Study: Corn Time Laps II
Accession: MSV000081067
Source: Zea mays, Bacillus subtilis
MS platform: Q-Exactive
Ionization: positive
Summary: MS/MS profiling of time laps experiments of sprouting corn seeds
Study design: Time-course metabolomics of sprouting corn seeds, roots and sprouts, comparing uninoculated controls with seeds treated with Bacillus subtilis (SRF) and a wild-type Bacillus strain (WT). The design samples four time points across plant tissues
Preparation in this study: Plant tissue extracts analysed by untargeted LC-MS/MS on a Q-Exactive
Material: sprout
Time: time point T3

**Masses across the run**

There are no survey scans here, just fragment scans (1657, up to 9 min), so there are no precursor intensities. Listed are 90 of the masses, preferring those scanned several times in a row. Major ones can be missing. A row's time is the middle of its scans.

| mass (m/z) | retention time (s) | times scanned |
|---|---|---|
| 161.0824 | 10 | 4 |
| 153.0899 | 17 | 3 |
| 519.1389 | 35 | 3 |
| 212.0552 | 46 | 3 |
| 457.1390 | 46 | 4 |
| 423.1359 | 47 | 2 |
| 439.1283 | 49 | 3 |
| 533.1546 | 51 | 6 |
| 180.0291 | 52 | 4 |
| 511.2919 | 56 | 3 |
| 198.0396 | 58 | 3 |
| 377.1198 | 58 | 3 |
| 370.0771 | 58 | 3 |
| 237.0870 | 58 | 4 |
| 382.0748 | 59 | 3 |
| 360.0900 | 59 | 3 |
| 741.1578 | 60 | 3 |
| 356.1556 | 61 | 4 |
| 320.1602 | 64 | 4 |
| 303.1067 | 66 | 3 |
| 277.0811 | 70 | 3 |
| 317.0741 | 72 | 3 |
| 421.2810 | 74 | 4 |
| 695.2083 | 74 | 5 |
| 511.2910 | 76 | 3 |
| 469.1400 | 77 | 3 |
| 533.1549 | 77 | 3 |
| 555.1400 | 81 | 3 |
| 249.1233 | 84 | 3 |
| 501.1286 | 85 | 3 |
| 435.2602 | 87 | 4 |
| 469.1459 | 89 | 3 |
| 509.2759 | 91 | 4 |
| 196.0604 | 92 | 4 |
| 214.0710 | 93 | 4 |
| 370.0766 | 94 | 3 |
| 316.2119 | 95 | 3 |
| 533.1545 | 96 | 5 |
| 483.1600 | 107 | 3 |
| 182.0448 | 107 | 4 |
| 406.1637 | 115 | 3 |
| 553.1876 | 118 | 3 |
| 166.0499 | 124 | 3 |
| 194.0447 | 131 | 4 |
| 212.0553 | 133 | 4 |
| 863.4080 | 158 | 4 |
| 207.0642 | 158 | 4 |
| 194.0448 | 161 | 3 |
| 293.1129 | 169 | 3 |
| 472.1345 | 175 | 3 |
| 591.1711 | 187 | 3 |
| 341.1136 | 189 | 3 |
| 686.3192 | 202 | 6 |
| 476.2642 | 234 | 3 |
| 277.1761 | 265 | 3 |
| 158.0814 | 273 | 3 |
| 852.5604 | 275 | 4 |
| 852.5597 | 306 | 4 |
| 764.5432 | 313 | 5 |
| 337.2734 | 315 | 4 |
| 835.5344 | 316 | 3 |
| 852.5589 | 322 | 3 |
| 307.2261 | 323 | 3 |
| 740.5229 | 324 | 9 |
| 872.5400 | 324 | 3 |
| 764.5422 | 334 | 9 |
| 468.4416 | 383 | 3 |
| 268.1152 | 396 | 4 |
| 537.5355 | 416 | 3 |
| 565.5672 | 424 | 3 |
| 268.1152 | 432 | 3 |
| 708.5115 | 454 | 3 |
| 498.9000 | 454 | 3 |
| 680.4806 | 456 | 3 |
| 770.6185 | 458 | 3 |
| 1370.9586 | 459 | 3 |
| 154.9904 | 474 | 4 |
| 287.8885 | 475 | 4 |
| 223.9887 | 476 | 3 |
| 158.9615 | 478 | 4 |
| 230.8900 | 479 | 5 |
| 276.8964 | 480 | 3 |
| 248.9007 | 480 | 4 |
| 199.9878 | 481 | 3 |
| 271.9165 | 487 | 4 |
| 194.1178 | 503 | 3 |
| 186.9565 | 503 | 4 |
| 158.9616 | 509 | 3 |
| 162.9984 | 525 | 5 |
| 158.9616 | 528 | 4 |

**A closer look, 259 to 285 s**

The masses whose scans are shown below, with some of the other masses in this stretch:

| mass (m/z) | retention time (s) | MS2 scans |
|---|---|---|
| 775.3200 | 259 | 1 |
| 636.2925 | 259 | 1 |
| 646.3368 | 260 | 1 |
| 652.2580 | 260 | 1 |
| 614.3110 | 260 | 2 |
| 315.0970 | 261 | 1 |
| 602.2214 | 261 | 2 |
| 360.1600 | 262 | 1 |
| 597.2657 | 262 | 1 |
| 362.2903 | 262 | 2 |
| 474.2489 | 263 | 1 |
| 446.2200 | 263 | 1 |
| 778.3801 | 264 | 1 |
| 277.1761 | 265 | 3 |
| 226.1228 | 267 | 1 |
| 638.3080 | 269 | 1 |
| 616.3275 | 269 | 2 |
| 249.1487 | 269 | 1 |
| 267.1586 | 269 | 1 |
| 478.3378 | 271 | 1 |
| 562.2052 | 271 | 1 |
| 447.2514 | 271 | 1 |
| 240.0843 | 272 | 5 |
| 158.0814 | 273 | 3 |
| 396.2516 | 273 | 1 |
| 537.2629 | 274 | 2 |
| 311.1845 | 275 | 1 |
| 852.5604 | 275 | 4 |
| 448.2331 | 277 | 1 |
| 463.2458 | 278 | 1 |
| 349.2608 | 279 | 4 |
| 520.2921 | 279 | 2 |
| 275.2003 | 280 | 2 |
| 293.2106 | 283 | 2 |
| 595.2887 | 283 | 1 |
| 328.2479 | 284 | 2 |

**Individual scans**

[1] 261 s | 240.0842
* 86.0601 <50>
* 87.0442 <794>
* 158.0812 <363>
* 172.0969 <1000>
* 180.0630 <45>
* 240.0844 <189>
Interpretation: C9H15NNaO5+; most likely C9H15NO5 as [M+Na]+. No structure assigned. Confidence 0.92. Likely class: Carboxylic acids and derivatives. This ion alone may not settle the call.
Assigned peaks:
m/z 86.0601 C4H8NO+
m/z 87.0442 C4H7O2+
m/z 158.0812 C7H12NO3+
m/z 172.0969 C8H14NO3+
m/z 180.0630 C7H11NNaO3+
m/z 240.0844 C9H15NNaO5+ precursor

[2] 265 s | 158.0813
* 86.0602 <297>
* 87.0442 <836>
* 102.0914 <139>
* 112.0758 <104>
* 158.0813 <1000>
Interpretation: Ion formula probably C7H12NO3+. Confidence 0.76.
Assigned peaks:
m/z 86.0602 C4H8NO+
m/z 87.0442 C4H7O2+
m/z 102.0914 C5H12NO+
m/z 112.0758 C6H10NO+
m/z 158.0813 C7H12NO3+ precursor

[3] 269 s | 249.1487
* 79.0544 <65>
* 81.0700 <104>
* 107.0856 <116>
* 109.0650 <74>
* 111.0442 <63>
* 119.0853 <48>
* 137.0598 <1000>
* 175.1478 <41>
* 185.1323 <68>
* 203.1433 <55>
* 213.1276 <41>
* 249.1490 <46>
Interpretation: The ion is C15H21O3+. Confidence 1.00.
Assigned peaks:
m/z 79.0544 C6H7+
m/z 81.0700 C6H9+
m/z 107.0856 C8H11+
m/z 109.0650 C7H9O+
m/z 111.0442 C6H7O2+
m/z 119.0853 C9H11+
m/z 137.0598 C8H9O2+
m/z 175.1478 C13H19+
m/z 185.1323 C14H17+
m/z 203.1433 C14H19O+
m/z 213.1276 C15H17O+
m/z 249.1490 C15H21O3+ precursor

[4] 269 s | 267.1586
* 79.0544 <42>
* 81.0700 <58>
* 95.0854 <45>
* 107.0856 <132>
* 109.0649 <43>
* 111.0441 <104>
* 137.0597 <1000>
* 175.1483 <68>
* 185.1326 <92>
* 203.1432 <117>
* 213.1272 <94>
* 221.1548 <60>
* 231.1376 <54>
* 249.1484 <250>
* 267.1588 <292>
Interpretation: The ion is C15H23O4+. Confidence 1.00.
Assigned peaks:
m/z 79.0544 C6H7+
m/z 81.0700 C6H9+
m/z 95.0854 C7H11+
m/z 107.0856 C8H11+
m/z 109.0649 C7H9O+
m/z 111.0441 C6H7O2+
m/z 137.0597 C8H9O2+
m/z 175.1483 C13H19+
m/z 185.1326 C14H17+
m/z 203.1432 C14H19O+
m/z 213.1272 C15H17O+
m/z 231.1376 C15H19O2+
m/z 249.1484 C15H21O3+
m/z 267.1588 C15H23O4+ precursor

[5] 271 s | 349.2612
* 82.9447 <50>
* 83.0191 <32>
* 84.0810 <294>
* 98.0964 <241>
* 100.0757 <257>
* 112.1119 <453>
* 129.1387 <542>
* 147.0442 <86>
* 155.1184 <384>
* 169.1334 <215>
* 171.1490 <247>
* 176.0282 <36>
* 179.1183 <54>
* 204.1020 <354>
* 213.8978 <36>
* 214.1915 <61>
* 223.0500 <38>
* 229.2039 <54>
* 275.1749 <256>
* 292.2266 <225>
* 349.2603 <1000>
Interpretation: Ion formula probably C19H33N4O2+. Confidence 0.61.
Assigned peaks:
m/z 84.0810 C5H10N+
m/z 98.0964 C6H12N+
m/z 100.0757 C5H10NO+
m/z 112.1119 C7H14N+
m/z 129.1387 C7H17N2+
m/z 147.0442 C9H7O2+
m/z 155.1184 C8H15N2O+
m/z 169.1334 C9H17N2O+
m/z 171.1490 C9H19N2O+
m/z 179.1183 C10H15N2O+
m/z 204.1020 C12H14NO2+
m/z 214.1915 C11H24N3O+
m/z 275.1749 C16H23N2O2+
m/z 292.2266 C18H30NO2+
m/z 349.2603 C19H33N4O2+ precursor
Chance of each structure for C19H32N4O2 [M+H]+:
8-(4-hydroxyphenyl)-1,5,9,13-tetrazacycloheptadecan-6-one, OC1=NCCCNCCCCNCCCNC(c2ccc(O)cc2)C1 (in silico) 0.09
8-(3-hydroxyphenyl)-1,5,9,13-tetrazacycloheptadecan-6-one, O=C1CC(c2cccc(O)c2)NCCCNCCCCNCCCN1 0.04
NCCCNCCCCNCCCNC(=O)C=Cc1ccc(O)cc1 (in silico) 0.03
none of these 0.84

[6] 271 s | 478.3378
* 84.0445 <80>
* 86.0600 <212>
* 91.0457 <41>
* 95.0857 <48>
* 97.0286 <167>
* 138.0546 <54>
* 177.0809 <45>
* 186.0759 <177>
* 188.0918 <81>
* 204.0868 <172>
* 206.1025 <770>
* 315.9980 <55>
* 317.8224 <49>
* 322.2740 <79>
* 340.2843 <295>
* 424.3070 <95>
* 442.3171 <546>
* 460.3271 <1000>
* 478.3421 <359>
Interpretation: C24H48NO8+; most likely C24H47NO8 as [M+H]+. No structure assigned. Confidence 0.94.
Assigned peaks:
m/z 84.0445 C4H6NO+
m/z 86.0600 C4H8NO+
m/z 95.0857 C7H11+
m/z 97.0286 C5H5O2+
m/z 138.0546 C7H8NO2+
m/z 186.0759 C8H12NO4+
m/z 188.0918 C8H14NO4+
m/z 204.0868 C8H14NO5+
m/z 206.1025 C8H16NO5+
m/z 340.2843 C20H38NO3+
m/z 424.3070 C24H42NO5+
m/z 442.3171 C24H44NO6+
m/z 460.3271 C24H46NO7+
m/z 478.3421 C24H48NO8+ precursor

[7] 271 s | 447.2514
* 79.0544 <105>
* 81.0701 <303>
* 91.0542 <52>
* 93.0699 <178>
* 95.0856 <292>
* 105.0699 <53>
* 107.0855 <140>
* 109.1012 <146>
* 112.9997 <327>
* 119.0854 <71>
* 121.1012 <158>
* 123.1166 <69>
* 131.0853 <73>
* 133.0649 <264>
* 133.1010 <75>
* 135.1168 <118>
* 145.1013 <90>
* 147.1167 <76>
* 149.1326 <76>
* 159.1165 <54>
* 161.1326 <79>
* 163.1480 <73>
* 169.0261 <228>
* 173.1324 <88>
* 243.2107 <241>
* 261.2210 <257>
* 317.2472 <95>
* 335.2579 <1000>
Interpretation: C22H40O7P+; most likely C22H39O7P as [M+H]+. No structure assigned. Confidence 0.97.
Assigned peaks:
m/z 79.0544 C6H7+
m/z 81.0701 C6H9+
m/z 91.0542 C7H7+
m/z 93.0699 C7H9+
m/z 95.0856 C7H11+
m/z 105.0699 C8H9+
m/z 107.0855 C8H11+
m/z 109.1012 C8H13+
m/z 112.9997 CH6O4P+
m/z 119.0854 C9H11+
m/z 121.1012 C9H13+
m/z 123.1166 C9H15+
m/z 131.0853 C10H11+
m/z 133.0649 C9H9O+
m/z 133.1010 C10H13+
m/z 135.1168 C10H15+
m/z 145.1013 C11H13+
m/z 147.1167 C11H15+
m/z 149.1326 C11H17+
m/z 159.1165 C12H15+
m/z 161.1326 C12H17+
m/z 163.1480 C12H19+
m/z 169.0261 C4H10O5P+
m/z 173.1324 C13H17+
m/z 243.2107 C18H27+
m/z 261.2210 C18H29O+
m/z 317.2472 C21H33O2+
m/z 335.2579 C21H35O3+
Chance of each structure for C22H39O7P [M+H]+:
CCC=CCC=CCC=CCCCCCCCC(=O)OCC(O)COP(=O)(O)OC (in silico) 0.11
CCC=CCC=CCC=CCCCCCCCC(=O)OC(CO)COP(=O)(O)OC (in silico) 0.04
none of these 0.85

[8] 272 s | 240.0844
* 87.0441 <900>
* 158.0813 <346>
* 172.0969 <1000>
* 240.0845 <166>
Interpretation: C9H15NNaO5+; most likely C9H15NO5 as [M+Na]+. No structure assigned. Confidence 0.92. Likely class: Carboxylic acids and derivatives. This ion alone may not settle the call.
Assigned peaks:
m/z 87.0441 C4H7O2+
m/z 158.0813 C7H12NO3+
m/z 172.0969 C8H14NO3+
m/z 240.0845 C9H15NNaO5+ precursor

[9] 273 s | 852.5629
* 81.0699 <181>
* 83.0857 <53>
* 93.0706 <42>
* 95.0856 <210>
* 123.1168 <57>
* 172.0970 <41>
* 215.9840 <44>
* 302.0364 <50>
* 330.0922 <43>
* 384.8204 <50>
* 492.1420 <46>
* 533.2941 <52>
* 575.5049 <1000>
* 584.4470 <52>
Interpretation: Lipid: PI 34:2 (C43H79O13P, [M+NH4]+).
Assigned peaks:
m/z 81.0699 C6H9+
m/z 83.0857 C6H11+
m/z 93.0706 C7H9+
m/z 95.0856 C7H11+
m/z 123.1168 C9H15+
m/z 172.0970 C8H14NO3+
m/z 575.5049 C37H67O4+

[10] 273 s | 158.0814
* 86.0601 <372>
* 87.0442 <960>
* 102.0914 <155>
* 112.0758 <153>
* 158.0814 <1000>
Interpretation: The ion is C7H12NO3+. Confidence 0.98.
Assigned peaks:
m/z 86.0601 C4H8NO+
m/z 87.0442 C4H7O2+
m/z 102.0914 C5H12NO+
m/z 112.0758 C6H10NO+
m/z 158.0814 C7H12NO3+ precursor

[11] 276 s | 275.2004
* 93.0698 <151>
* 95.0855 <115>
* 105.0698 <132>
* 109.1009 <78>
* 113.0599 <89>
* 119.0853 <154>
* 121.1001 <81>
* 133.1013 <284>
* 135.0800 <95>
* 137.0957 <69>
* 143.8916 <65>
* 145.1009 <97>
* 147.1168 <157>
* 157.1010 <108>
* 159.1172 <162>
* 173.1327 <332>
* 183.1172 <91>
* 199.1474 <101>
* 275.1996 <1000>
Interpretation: The ion is C18H27O2+. Confidence 1.00.
Assigned peaks:
m/z 93.0698 C7H9+
m/z 95.0855 C7H11+
m/z 105.0698 C8H9+
m/z 109.1009 C8H13+
m/z 113.0599 C6H9O2+
m/z 119.0853 C9H11+
m/z 133.1013 C10H13+
m/z 135.0800 C9H11O+
m/z 137.0957 C9H13O+
m/z 145.1009 C11H13+
m/z 147.1168 C11H15+
m/z 157.1010 C12H13+
m/z 159.1172 C12H15+
m/z 173.1327 C13H17+
m/z 199.1474 C15H19+
m/z 275.1996 C18H27O2+ precursor
Chance of each structure for C18H26O2 [M+H]+:
CC(=O)C=CC=C(C)C=CC12OC1(C)CCCC2(C)C 0.09
CC(=O)C=CC=C(C)C=CC1=C(C)C(O)CCC1(C)C 0.05
Apo-13-zeaxanthinone, CC(=O)C=CC=C(C)C=CC1=C(C)CC(O)CC1(C)C 0.05
CC12CCC3C(CCC4CC(=O)CC43C)C1CCC2=O 0.03
none of these 0.78

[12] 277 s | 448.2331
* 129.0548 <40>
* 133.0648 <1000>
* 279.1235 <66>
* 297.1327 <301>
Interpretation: C24H34NO7+; most likely C24H30O7 as [M+NH4]+. No structure assigned. Confidence 0.90. Likely class: Benzene and substituted derivatives.
Assigned peaks:
m/z 129.0548 C6H9O3+
m/z 133.0648 C9H9O+
m/z 279.1235 C15H19O5+
m/z 297.1327 C15H21O6+

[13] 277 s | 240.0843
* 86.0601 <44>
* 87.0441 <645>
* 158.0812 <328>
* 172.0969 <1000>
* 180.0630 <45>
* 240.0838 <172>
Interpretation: C9H15NNaO5+; most likely C9H15NO5 as [M+Na]+. No structure assigned. Confidence 0.92. Likely class: Carboxylic acids and derivatives. This ion alone may not settle the call.
Assigned peaks:
m/z 86.0601 C4H8NO+
m/z 87.0441 C4H7O2+
m/z 158.0812 C7H12NO3+
m/z 172.0969 C8H14NO3+
m/z 180.0630 C7H11NNaO3+
m/z 240.0838 C9H15NNaO5+ precursor

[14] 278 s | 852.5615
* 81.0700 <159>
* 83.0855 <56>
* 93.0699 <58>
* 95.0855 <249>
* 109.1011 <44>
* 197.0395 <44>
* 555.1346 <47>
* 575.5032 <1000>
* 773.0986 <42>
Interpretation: PI 34:2, C43H79O13P, [M+NH4]+; phosphatidylinositol by its class-specific fragments.
Assigned peaks:
m/z 81.0700 C6H9+
m/z 83.0855 C6H11+
m/z 93.0699 C7H9+
m/z 95.0855 C7H11+
m/z 109.1011 C8H13+
m/z 575.5032 C37H67O4+

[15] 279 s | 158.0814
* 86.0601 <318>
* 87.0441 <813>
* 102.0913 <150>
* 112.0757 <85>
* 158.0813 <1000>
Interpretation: Ion formula probably C7H12NO3+. Confidence 0.76.
Assigned peaks:
m/z 86.0601 C4H8NO+
m/z 87.0441 C4H7O2+
m/z 102.0913 C5H12NO+
m/z 112.0757 C6H10NO+
m/z 158.0813 C7H12NO3+ precursor

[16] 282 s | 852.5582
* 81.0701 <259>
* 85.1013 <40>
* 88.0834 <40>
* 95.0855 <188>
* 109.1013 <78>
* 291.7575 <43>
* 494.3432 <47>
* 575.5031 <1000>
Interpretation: phosphatidylinositol; PI 34:2; C43H79O13P; [M+NH4]+. Sum composition; the individual chains are not resolved.
Assigned peaks:
m/z 81.0701 C6H9+
m/z 85.1013 C6H13+
m/z 95.0855 C7H11+
m/z 109.1013 C8H13+
m/z 575.5031 C37H67O4+

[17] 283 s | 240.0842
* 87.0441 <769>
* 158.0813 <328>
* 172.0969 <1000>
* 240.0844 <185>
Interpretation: C9H15NNaO5+; most likely C9H15NO5 as [M+Na]+. No structure assigned. This ion alone may not settle the call. Confidence 0.92.
Assigned peaks:
m/z 87.0441 C4H7O2+
m/z 158.0813 C7H12NO3+
m/z 172.0969 C8H14NO3+
m/z 240.0844 C9H15NNaO5+ precursor

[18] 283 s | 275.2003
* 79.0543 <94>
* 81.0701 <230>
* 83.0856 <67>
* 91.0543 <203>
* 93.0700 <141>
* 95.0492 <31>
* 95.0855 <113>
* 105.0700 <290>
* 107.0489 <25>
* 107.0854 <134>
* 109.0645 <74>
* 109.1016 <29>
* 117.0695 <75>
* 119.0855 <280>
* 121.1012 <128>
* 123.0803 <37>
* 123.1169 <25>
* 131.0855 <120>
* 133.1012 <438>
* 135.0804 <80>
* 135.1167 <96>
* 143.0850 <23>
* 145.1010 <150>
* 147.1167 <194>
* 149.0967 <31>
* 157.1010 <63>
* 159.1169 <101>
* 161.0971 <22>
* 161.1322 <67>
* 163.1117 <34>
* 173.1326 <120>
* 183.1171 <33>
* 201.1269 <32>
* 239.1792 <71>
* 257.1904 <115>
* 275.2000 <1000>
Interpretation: The ion is C18H27O2+. Confidence 1.00.
Assigned peaks:
m/z 79.0543 C6H7+
m/z 81.0701 C6H9+
m/z 83.0856 C6H11+
m/z 91.0543 C7H7+
m/z 93.0700 C7H9+
m/z 95.0492 C6H7O+
m/z 95.0855 C7H11+
m/z 105.0700 C8H9+
m/z 107.0489 C7H7O+
m/z 107.0854 C8H11+
m/z 109.0645 C7H9O+
m/z 109.1016 C8H13+
m/z 117.0695 C9H9+
m/z 119.0855 C9H11+
m/z 121.1012 C9H13+
m/z 123.0803 C8H11O+
m/z 123.1169 C9H15+
m/z 131.0855 C10H11+
m/z 133.1012 C10H13+
m/z 135.0804 C9H11O+
m/z 135.1167 C10H15+
m/z 143.0850 C11H11+
m/z 145.1010 C11H13+
m/z 147.1167 C11H15+
m/z 149.0967 C10H13O+
m/z 157.1010 C12H13+
m/z 159.1169 C12H15+
m/z 161.1322 C12H17+
m/z 163.1117 C11H15O+
m/z 173.1326 C13H17+
m/z 201.1269 C14H17O+
m/z 239.1792 C18H23+
m/z 257.1904 C18H25O+
m/z 275.2000 C18H27O2+ precursor

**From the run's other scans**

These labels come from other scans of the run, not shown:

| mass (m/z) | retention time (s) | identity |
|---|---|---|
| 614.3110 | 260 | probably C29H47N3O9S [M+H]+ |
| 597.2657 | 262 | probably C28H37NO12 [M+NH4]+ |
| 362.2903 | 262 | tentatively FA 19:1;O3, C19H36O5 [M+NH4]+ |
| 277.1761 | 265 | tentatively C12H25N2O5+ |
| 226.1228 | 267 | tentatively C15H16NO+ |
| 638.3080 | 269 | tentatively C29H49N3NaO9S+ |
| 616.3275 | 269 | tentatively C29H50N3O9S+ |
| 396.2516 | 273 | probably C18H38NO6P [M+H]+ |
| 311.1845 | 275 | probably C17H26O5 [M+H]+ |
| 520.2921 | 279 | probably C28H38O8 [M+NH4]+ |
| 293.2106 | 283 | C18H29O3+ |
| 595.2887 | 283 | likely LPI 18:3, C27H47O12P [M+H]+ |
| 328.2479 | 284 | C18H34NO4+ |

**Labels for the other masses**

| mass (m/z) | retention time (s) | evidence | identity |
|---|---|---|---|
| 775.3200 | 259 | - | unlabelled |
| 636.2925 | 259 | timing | probably [M+Na]+ of the molecule that gives 614.3110 (C29H47N3O9S) |
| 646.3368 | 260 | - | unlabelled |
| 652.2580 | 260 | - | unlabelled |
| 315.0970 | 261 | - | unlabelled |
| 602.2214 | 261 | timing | probably [M+Na]+ of the molecule that gives 597.2657 (C28H37NO12) |
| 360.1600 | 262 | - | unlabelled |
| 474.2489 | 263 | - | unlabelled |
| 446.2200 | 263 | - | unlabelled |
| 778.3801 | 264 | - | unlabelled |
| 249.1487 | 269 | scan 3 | C15H21O3+ |
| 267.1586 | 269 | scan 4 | C15H23O4+ |
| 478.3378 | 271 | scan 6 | probably C24H47NO8 [M+H]+ |
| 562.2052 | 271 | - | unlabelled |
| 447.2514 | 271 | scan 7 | probably C22H39O7P [M+H]+ |
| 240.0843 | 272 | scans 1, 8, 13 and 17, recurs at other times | probably C9H15NO5 [M+Na]+ (perhaps background, or a peak's tail) |
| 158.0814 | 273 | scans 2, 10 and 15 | tentatively C7H12NO3+ |
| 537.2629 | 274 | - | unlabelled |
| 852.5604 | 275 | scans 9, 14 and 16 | PI 34:2, C43H79O13P [M+NH4]+ |
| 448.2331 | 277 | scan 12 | probably C24H30O7 [M+NH4]+ |
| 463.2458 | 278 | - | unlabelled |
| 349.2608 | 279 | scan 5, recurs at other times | tentatively C19H33N4O2+ (perhaps background, or a peak's tail) |
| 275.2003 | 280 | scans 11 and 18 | C18H27O2+ |

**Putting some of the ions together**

- At 260 s, 2 masses probably come from one molecule, C29H47N3O9S: 614.3110 [M+H]+ and 636.2925 [M+Na]+.
- At 262 s, 2 masses probably come from one molecule, C28H37NO12: 597.2657 [M+NH4]+ and 602.2214 [M+Na]+.